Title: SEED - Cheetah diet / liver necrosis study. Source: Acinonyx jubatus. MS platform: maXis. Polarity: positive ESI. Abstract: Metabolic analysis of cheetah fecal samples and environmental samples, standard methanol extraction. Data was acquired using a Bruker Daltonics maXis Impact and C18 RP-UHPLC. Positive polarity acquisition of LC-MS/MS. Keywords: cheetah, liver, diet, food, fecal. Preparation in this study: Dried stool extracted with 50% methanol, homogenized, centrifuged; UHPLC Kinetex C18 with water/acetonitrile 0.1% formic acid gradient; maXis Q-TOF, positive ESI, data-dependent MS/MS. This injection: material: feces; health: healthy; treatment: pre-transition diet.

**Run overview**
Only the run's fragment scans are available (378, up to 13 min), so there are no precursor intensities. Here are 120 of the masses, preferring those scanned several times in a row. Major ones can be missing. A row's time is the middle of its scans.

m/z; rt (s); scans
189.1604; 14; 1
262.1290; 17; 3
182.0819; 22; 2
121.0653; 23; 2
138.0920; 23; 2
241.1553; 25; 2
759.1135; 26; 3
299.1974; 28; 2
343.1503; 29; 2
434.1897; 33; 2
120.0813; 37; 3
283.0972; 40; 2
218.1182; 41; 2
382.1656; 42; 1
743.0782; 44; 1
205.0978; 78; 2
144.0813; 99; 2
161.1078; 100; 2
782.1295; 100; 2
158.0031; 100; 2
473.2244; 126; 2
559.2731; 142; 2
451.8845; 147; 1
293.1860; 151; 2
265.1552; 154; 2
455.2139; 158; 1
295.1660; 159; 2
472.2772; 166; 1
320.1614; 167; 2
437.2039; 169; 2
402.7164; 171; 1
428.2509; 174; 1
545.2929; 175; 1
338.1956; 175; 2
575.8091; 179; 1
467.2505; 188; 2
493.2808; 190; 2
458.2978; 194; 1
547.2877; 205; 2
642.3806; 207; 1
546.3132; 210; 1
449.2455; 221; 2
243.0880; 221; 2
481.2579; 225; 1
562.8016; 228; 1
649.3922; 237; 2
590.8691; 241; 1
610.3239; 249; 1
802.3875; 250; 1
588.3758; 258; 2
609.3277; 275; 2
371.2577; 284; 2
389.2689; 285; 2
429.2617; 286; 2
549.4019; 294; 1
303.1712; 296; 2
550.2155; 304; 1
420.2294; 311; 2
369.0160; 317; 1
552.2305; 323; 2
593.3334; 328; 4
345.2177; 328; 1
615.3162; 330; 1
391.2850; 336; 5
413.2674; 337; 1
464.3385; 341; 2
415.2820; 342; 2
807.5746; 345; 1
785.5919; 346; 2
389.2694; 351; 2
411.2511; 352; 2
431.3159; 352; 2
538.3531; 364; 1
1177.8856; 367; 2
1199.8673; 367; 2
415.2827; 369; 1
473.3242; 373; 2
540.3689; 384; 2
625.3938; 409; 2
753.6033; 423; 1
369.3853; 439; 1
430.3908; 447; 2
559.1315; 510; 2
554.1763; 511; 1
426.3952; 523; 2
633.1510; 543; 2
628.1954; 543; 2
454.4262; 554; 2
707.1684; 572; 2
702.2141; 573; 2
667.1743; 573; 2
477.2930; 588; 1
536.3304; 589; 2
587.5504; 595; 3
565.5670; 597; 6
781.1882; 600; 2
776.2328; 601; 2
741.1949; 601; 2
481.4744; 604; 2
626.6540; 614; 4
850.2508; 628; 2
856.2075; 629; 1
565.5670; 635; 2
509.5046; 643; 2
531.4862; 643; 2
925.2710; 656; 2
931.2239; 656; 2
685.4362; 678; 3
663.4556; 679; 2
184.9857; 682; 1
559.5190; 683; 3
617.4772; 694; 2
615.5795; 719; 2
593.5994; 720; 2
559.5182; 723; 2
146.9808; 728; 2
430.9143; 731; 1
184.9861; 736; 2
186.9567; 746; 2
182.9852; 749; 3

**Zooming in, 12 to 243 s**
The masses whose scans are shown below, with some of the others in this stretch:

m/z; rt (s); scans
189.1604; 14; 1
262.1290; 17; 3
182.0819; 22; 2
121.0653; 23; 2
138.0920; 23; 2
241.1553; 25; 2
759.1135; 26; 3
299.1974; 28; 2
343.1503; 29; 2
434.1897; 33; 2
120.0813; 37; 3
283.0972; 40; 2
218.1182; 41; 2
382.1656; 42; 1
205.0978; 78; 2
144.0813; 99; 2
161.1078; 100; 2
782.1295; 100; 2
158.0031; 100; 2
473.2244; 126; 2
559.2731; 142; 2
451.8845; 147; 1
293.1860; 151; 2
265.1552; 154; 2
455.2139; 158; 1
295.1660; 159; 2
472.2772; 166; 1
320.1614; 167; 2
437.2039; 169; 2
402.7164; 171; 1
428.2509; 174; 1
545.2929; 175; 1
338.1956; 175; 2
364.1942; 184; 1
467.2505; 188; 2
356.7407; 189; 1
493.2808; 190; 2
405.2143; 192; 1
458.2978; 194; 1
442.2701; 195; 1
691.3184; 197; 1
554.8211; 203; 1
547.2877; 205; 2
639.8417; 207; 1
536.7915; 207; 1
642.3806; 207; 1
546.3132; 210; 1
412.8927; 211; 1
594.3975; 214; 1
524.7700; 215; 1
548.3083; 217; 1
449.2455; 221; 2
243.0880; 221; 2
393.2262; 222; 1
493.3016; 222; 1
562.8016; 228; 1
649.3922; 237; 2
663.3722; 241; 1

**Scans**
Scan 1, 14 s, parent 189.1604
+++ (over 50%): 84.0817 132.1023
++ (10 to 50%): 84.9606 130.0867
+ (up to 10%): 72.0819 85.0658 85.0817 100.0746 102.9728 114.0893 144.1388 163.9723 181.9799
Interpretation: Ion formula C9H21N2O2+; adduct and structure open.
Peaks:
144.1388: C8H18NO+
132.1023: C6H14NO2+
130.0867: C6H12NO2+
85.0658: C5H9O+
84.0817: C5H10N+
72.0819: C4H10N+
Chance of each structure for C9H20N2O2 [M]+:
Nepsilon,nepsilon,nepsilon-trimethyllysine, C[N+](C)(C)CCCCC(N)C(=O)[O-] (0.21)
not listed (0.79)

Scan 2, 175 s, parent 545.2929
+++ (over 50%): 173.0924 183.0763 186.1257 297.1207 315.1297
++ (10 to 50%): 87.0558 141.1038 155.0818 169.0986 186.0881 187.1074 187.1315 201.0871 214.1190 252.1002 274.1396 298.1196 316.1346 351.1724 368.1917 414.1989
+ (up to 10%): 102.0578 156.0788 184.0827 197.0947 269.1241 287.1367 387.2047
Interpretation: C23H41N6O9+; most likely C23H40N6O9 as [M+H]+. No structure assigned.
Peaks:
414.1989: C17H28N5O7+
351.1724: C21H23N2O3+
298.1196: C16H16N3O3+
287.1367: C11H19N4O5+
274.1396: C9H18N6O4+•
269.1241: C10H21O8+
214.1190: C9H16N3O3+
201.0871: C8H13N2O4+
186.0881: C7H12N3O3+
184.0827: C5H14NO6+
173.0924: C7H13N2O3+
169.0986: C8H13N2O2+
155.0818: C7H11N2O2+
141.1038: C7H13N2O+
87.0558: C3H7N2O+

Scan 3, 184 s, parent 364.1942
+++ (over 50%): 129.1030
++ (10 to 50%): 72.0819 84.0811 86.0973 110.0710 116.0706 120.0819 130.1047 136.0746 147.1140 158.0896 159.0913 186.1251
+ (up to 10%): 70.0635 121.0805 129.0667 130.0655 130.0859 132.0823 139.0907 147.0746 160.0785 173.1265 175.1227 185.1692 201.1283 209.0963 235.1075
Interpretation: By mass alone: 130.0655 C9H8N+, 129.1030 C6H13N2O+, 129.0667 C5H9N2O2+, 120.0819 C8H10N+, 116.0706 C5H10NO2+, 86.0973 C5H12N+, 84.0811 C5H10N+.

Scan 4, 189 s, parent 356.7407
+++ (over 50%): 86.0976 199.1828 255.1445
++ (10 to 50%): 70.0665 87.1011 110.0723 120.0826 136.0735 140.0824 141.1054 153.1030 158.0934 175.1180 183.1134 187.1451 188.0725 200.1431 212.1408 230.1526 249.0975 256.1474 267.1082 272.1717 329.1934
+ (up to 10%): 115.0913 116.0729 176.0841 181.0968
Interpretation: By mass alone: 153.1030 C8H13N2O+, 140.0824 C6H10N3O+.

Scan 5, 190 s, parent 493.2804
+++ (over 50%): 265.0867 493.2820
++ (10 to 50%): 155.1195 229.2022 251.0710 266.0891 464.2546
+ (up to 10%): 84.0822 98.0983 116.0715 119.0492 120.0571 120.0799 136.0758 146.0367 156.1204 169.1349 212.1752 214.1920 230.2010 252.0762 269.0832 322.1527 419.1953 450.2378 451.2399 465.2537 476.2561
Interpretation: C28H37N4O4+; most likely C28H36N4O4 as [M+H]+. No structure assigned.
Peaks:
493.2820: C28H37N4O4+ (precursor)
476.2561: C28H34N3O4+
465.2537: C26H33N4O4+
464.2546: C27H34N3O4+
265.0867: C17H13O3+
251.0710: C16H11O3+
214.1920: C11H24N3O+
169.1349: C9H17N2O+
155.1195: C8H15N2O+
136.0758: C8H10NO+
119.0492: C8H7O+
116.0715: C5H10NO2+
Chance of each structure for C28H36N4O4 [M+H]+:
O=C1C2c3cc(ccc3OC2c2ccc(O)cc2)C2CC(O)=NCCCN1CCCCNCCCN2 (0.27)
O=C1CC2NCCCNCCCCN(CCCN1)C(=O)C=Cc1ccc(O)c(c1)Oc1ccc2cc1 (0.15)
O=C1CC2NCCCNCCCCN(CCCN1)C(=O)C1c3c(cccc32)OC1c1ccc(O)cc1 (0.14)
not listed (0.44)

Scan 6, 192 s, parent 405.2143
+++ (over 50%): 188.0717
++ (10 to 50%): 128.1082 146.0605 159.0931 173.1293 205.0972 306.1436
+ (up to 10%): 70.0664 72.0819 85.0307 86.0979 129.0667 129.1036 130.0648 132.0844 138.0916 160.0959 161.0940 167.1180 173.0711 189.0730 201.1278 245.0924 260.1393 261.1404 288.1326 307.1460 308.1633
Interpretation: Likely CC(C)C(N)C(=O)NC(C(=O)NC(Cc1c[nH]c2ccccc12)C(=O)O)C(C)O or a close isomer (C20H28N4O5, [M+H]+). Likely class: Polypeptides.
Peaks:
245.0924: C13H13N2O3+
205.0972: C11H13N2O2+
201.1278: C14H17O+
188.0717: C11H10NO2+
173.1293: C8H17N2O2+
173.0711: C10H9N2O+
159.0931: C10H11N2+
146.0605: C9H8NO+
138.0916: C8H12NO+
130.0648: C9H8N+
129.1036: C6H13N2O+
129.0667: C5H9N2O2+
128.1082: C7H14NO+
72.0819: C4H10N+
70.0664: C4H8N+

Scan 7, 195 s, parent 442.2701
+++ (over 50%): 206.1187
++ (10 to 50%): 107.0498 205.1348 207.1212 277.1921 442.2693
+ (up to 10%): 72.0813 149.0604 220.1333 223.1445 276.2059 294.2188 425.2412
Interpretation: C25H36N3O4+; most likely C25H35N3O4 as [M+H]+. No structure assigned. Likely class: Phenols.
Peaks:
442.2693: C25H36N3O4+ (precursor)
294.2188: C16H28N3O2+
277.1921: C16H25N2O2+
220.1333: C13H18NO2+
206.1187: C12H16NO2+
205.1348: C12H17N2O+
149.0604: C9H9O2+
107.0498: C7H7O+
72.0813: C4H10N+
Chance of each structure for C25H35N3O4 [M+H]+:
NCCCCN(CCCNC(=O)CCc1ccc(O)cc1)C(=O)CCc1ccc(O)cc1 (in silico) (0.11)
O=C(CCc1ccc(O)cc1)NCCCCNCCCNC(=O)CCc1ccc(O)cc1 (in silico) (0.05)
not listed (0.84)

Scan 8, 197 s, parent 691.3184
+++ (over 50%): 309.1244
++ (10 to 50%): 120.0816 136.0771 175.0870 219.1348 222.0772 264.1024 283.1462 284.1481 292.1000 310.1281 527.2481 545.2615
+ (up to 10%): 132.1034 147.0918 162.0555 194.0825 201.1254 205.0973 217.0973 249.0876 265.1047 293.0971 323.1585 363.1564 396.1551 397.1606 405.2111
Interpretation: Ion formula probably C33H47N4O12+.
Peaks:
527.2481: C24H37N3O10+•
405.2111: C14H33N2O11+
397.1606: C18H25N2O8+
363.1564: C18H23N2O6+
323.1585: C11H23N4O7+
309.1244: C18H17N2O3+
293.0971: C22H13O+
292.1000: C6H18N3O10+
283.1462: C17H19N2O2+
264.1024: C17H14NO2+
249.0876: C12H13N2O4+
222.0772: C11H12NO4+
219.1348: C9H19N2O4+
217.0973: C12H13N2O2+
205.0973: C11H13N2O2+
194.0825: C10H12NO3+
175.0870: C10H11N2O+
162.0555: C9H8NO2+
147.0918: C9H11N2+
136.0771: C8H10NO+
132.1034: C6H14NO2+
120.0816: C8H10N+

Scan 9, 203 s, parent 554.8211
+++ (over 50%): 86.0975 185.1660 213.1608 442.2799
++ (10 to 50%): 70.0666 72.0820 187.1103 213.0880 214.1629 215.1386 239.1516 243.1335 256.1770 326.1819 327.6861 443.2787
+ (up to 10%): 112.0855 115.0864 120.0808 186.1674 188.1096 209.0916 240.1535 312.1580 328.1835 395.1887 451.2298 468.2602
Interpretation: By mass alone: 120.0808 C8H10N+, 115.0864 C5H11N2O+, 86.0975 C5H12N+.

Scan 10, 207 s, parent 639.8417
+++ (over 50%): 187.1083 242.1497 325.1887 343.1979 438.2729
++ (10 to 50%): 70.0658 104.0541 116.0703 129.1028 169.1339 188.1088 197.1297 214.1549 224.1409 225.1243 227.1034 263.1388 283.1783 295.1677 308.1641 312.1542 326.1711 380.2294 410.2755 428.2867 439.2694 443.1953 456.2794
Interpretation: By mass alone: 129.1028 C6H13N2O+, 70.0658 C4H8N+.

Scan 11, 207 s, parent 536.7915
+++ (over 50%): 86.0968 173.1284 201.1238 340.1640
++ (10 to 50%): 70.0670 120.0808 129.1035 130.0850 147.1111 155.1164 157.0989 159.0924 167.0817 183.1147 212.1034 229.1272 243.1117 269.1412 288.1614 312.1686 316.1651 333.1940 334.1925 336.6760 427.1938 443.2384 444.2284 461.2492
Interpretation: By mass alone: 159.0924 C10H11N2+, 129.1035 C6H13N2O+, 120.0808 C8H10N+, 86.0968 C5H12N+.

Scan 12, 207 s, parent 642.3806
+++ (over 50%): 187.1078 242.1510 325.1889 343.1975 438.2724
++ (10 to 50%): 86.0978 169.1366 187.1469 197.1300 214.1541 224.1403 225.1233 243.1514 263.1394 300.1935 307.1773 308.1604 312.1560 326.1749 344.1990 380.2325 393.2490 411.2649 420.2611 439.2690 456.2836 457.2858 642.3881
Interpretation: C29H52N7O9+; most likely C29H51N7O9 as [M+H]+. No structure assigned.
Peaks:
642.3881: C29H52N7O9+ (precursor)
456.2836: C21H38N5O6+
411.2649: C22H37NO6+•
325.1889: C15H25N4O4+
312.1560: C14H22N3O5+
263.1394: C14H19N2O3+
242.1510: C11H20N3O3+
225.1233: C9H15N5O2+•
224.1403: C11H18N3O2+
197.1300: C10H17N2O2+
187.1078: C8H15N2O3+
86.0978: C5H12N+

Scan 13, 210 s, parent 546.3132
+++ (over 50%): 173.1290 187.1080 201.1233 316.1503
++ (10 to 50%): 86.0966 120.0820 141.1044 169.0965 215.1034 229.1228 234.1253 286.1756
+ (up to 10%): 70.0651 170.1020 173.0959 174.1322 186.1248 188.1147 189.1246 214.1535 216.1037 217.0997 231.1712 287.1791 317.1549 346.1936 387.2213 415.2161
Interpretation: By mass alone: 120.0820 C8H10N+, 86.0966 C5H12N+.

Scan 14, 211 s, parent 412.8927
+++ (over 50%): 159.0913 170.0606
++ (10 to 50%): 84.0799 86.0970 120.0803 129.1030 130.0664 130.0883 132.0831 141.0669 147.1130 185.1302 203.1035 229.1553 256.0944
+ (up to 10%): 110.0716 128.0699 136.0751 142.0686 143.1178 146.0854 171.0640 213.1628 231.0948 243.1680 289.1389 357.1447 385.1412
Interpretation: By mass alone: 147.1130 C6H15N2O2+, 141.0669 C6H9N2O2+, 130.0664 C9H8N+, 129.1030 C6H13N2O+, 110.0716 C5H8N3+, 86.0970 C5H12N+.

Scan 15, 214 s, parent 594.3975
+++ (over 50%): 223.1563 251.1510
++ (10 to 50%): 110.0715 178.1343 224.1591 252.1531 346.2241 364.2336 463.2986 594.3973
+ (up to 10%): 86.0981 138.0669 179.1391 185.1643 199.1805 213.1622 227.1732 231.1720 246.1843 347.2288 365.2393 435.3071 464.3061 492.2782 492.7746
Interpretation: C29H52N7O6+; most likely C29H51N7O6 as [M+H]+. No structure assigned.
Peaks:
594.3973: C29H52N7O6+ (precursor)
231.1720: C11H23N2O3+
223.1563: C11H19N4O+
199.1805: C11H23N2O+
178.1343: C10H16N3+
138.0669: C6H8N3O+
110.0715: C5H8N3+

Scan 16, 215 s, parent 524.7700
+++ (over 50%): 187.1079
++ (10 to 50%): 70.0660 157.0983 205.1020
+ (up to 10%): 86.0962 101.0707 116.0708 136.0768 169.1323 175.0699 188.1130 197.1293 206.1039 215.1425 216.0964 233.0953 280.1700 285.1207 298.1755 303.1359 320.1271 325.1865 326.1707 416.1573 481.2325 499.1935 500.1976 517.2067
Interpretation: By mass alone: 157.0983 C7H13N2O2+, 101.0707 C4H9N2O+, 86.0962 C5H12N+, 70.0660 C4H8N+.

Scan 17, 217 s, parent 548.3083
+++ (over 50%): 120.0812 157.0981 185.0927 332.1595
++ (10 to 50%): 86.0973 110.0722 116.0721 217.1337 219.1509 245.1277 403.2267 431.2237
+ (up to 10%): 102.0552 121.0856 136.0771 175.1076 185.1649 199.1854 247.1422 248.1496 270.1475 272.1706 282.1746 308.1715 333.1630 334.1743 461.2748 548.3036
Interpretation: C27H42N5O7+; most likely C27H41N5O7 as [M+H]+. No structure assigned.
Peaks:
431.2237: C26H29N3O3+•
403.2267: C25H29N3O2+•
334.1743: C12H24N5O6+
332.1595: C14H24N2O7+•
308.1715: C13H26NO7+
248.1496: C11H22NO5+
219.1509: C13H19N2O+
217.1337: C13H17N2O+
185.1649: C10H21N2O+
185.0927: C8H13N2O3+
175.1076: C7H15N2O3+
157.0981: C7H13N2O2+
136.0771: C8H10NO+
120.0812: C8H10N+
116.0721: C5H10NO2+
110.0722: C5H8N3+
102.0552: C4H8NO2+
86.0973: C5H12N+
Chance of each structure for C27H41N5O7 [M+H]+:
CC(C)C(NC(=O)C(NC(=O)C(Cc1ccccc1)NC(=O)C1CCCN1C(=O)C(N)CO)C(C)C)C(=O)O (in silico) (0.16)
not listed (0.84)

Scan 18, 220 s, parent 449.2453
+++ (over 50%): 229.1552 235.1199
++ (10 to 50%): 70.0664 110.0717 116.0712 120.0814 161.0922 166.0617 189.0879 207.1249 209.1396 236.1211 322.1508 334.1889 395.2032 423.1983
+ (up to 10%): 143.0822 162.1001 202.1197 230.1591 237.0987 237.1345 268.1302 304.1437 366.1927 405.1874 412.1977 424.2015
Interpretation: Reads as magnesium adduct ion (MgC17H37N4O8+).

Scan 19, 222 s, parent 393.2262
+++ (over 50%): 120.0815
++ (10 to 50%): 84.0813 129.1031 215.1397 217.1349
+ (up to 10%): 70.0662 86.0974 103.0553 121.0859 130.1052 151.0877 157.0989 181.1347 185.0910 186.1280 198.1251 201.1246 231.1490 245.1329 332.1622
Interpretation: By mass alone: 151.0877 C8H11N2O+, 129.1031 C6H13N2O+, 120.0815 C8H10N+, 103.0553 C8H7+, 86.0974 C5H12N+, 84.0813 C5H10N+.

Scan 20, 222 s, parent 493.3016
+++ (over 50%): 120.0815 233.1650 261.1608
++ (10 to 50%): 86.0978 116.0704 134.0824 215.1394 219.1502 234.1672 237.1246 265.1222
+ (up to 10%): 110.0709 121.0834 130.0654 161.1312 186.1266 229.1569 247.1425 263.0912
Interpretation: By mass alone: 134.0824 C5H12NO3+, 130.0654 C9H8N+, 120.0815 C8H10N+.

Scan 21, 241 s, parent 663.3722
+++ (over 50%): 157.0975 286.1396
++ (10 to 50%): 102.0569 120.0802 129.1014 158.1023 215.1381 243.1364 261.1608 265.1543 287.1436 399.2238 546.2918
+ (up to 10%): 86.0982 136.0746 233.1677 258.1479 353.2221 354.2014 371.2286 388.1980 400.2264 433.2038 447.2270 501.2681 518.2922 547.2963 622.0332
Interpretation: C32H51N6O9+; most likely C32H50N6O9 as [M+H]+. No structure assigned.
Peaks:
501.2681: C21H37N6O8+
447.2270: C22H31N4O6+
399.2238: C18H31N4O6+
371.2286: C16H35O9+
261.1608: C15H21N2O2+
243.1364: C12H15N6+
157.0975: C7H13N2O2+

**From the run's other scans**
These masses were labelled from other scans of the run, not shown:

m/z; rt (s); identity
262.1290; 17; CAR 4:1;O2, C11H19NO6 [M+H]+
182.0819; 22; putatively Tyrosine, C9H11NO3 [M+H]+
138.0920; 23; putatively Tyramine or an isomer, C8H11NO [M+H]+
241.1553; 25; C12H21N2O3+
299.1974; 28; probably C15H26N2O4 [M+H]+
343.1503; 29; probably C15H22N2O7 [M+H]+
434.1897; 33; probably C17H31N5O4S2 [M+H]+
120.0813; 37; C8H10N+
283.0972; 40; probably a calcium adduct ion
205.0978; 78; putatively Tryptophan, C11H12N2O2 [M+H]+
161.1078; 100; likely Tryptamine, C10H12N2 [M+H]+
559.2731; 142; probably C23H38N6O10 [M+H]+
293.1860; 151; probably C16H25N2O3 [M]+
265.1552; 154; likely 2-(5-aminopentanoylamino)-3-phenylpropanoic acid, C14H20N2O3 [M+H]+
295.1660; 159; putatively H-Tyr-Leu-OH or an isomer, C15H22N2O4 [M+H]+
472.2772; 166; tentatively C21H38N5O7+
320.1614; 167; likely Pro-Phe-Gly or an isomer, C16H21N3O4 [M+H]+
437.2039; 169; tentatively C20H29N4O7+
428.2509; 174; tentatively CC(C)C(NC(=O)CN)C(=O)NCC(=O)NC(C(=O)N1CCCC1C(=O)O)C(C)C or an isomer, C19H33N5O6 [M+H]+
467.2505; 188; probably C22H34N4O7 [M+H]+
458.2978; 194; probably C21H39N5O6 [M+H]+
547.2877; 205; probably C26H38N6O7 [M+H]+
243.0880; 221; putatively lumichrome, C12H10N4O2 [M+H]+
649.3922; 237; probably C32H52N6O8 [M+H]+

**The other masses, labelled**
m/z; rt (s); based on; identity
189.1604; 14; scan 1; C9H21N2O2+
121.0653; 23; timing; probably [M+H-NH3]+ of the molecule that gives 138.0920 (putatively Tyramine or an isomer)
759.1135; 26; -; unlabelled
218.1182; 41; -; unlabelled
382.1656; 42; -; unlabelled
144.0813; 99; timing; probably [M+H-NH3]+ of the molecule that gives 161.1078 (likely Tryptamine)
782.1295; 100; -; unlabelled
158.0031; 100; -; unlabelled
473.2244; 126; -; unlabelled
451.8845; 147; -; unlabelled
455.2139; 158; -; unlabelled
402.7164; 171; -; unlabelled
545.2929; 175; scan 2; probably C23H40N6O9 [M+H]+
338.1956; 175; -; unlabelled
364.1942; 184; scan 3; unlabelled
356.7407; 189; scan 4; unlabelled
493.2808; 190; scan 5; probably C28H36N4O4 [M+H]+
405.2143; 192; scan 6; likely CC(C)C(N)C(=O)NC(C(=O)NC(Cc1c[nH]c2ccccc12)C(=O)O)C(C)O or an isomer, C20H28N4O5 [M+H]+
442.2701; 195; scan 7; probably C25H35N3O4 [M+H]+
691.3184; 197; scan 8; tentatively C33H47N4O12+
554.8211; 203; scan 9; unlabelled
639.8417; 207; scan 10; unlabelled
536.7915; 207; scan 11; unlabelled
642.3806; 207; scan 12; probably C29H51N7O9 [M+H]+
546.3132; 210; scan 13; unlabelled
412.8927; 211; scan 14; unlabelled
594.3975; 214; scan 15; probably C29H51N7O6 [M+H]+
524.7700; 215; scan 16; unlabelled
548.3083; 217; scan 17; probably C27H41N5O7 [M+H]+
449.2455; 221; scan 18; probably a magnesium adduct ion
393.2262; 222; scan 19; unlabelled
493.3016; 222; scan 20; unlabelled
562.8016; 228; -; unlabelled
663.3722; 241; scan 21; probably C32H50N6O9 [M+H]+

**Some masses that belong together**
- At 23 s, 2 masses probably come from one molecule, putatively Tyramine or an isomer (C8H11NO): 138.0920 [M+H]+ and 121.0653 [M+H-NH3]+.
- At 100 s, 2 masses probably come from one molecule, likely Tryptamine (C10H12N2): 161.1078 [M+H]+ and 144.0813 [M+H-NH3]+.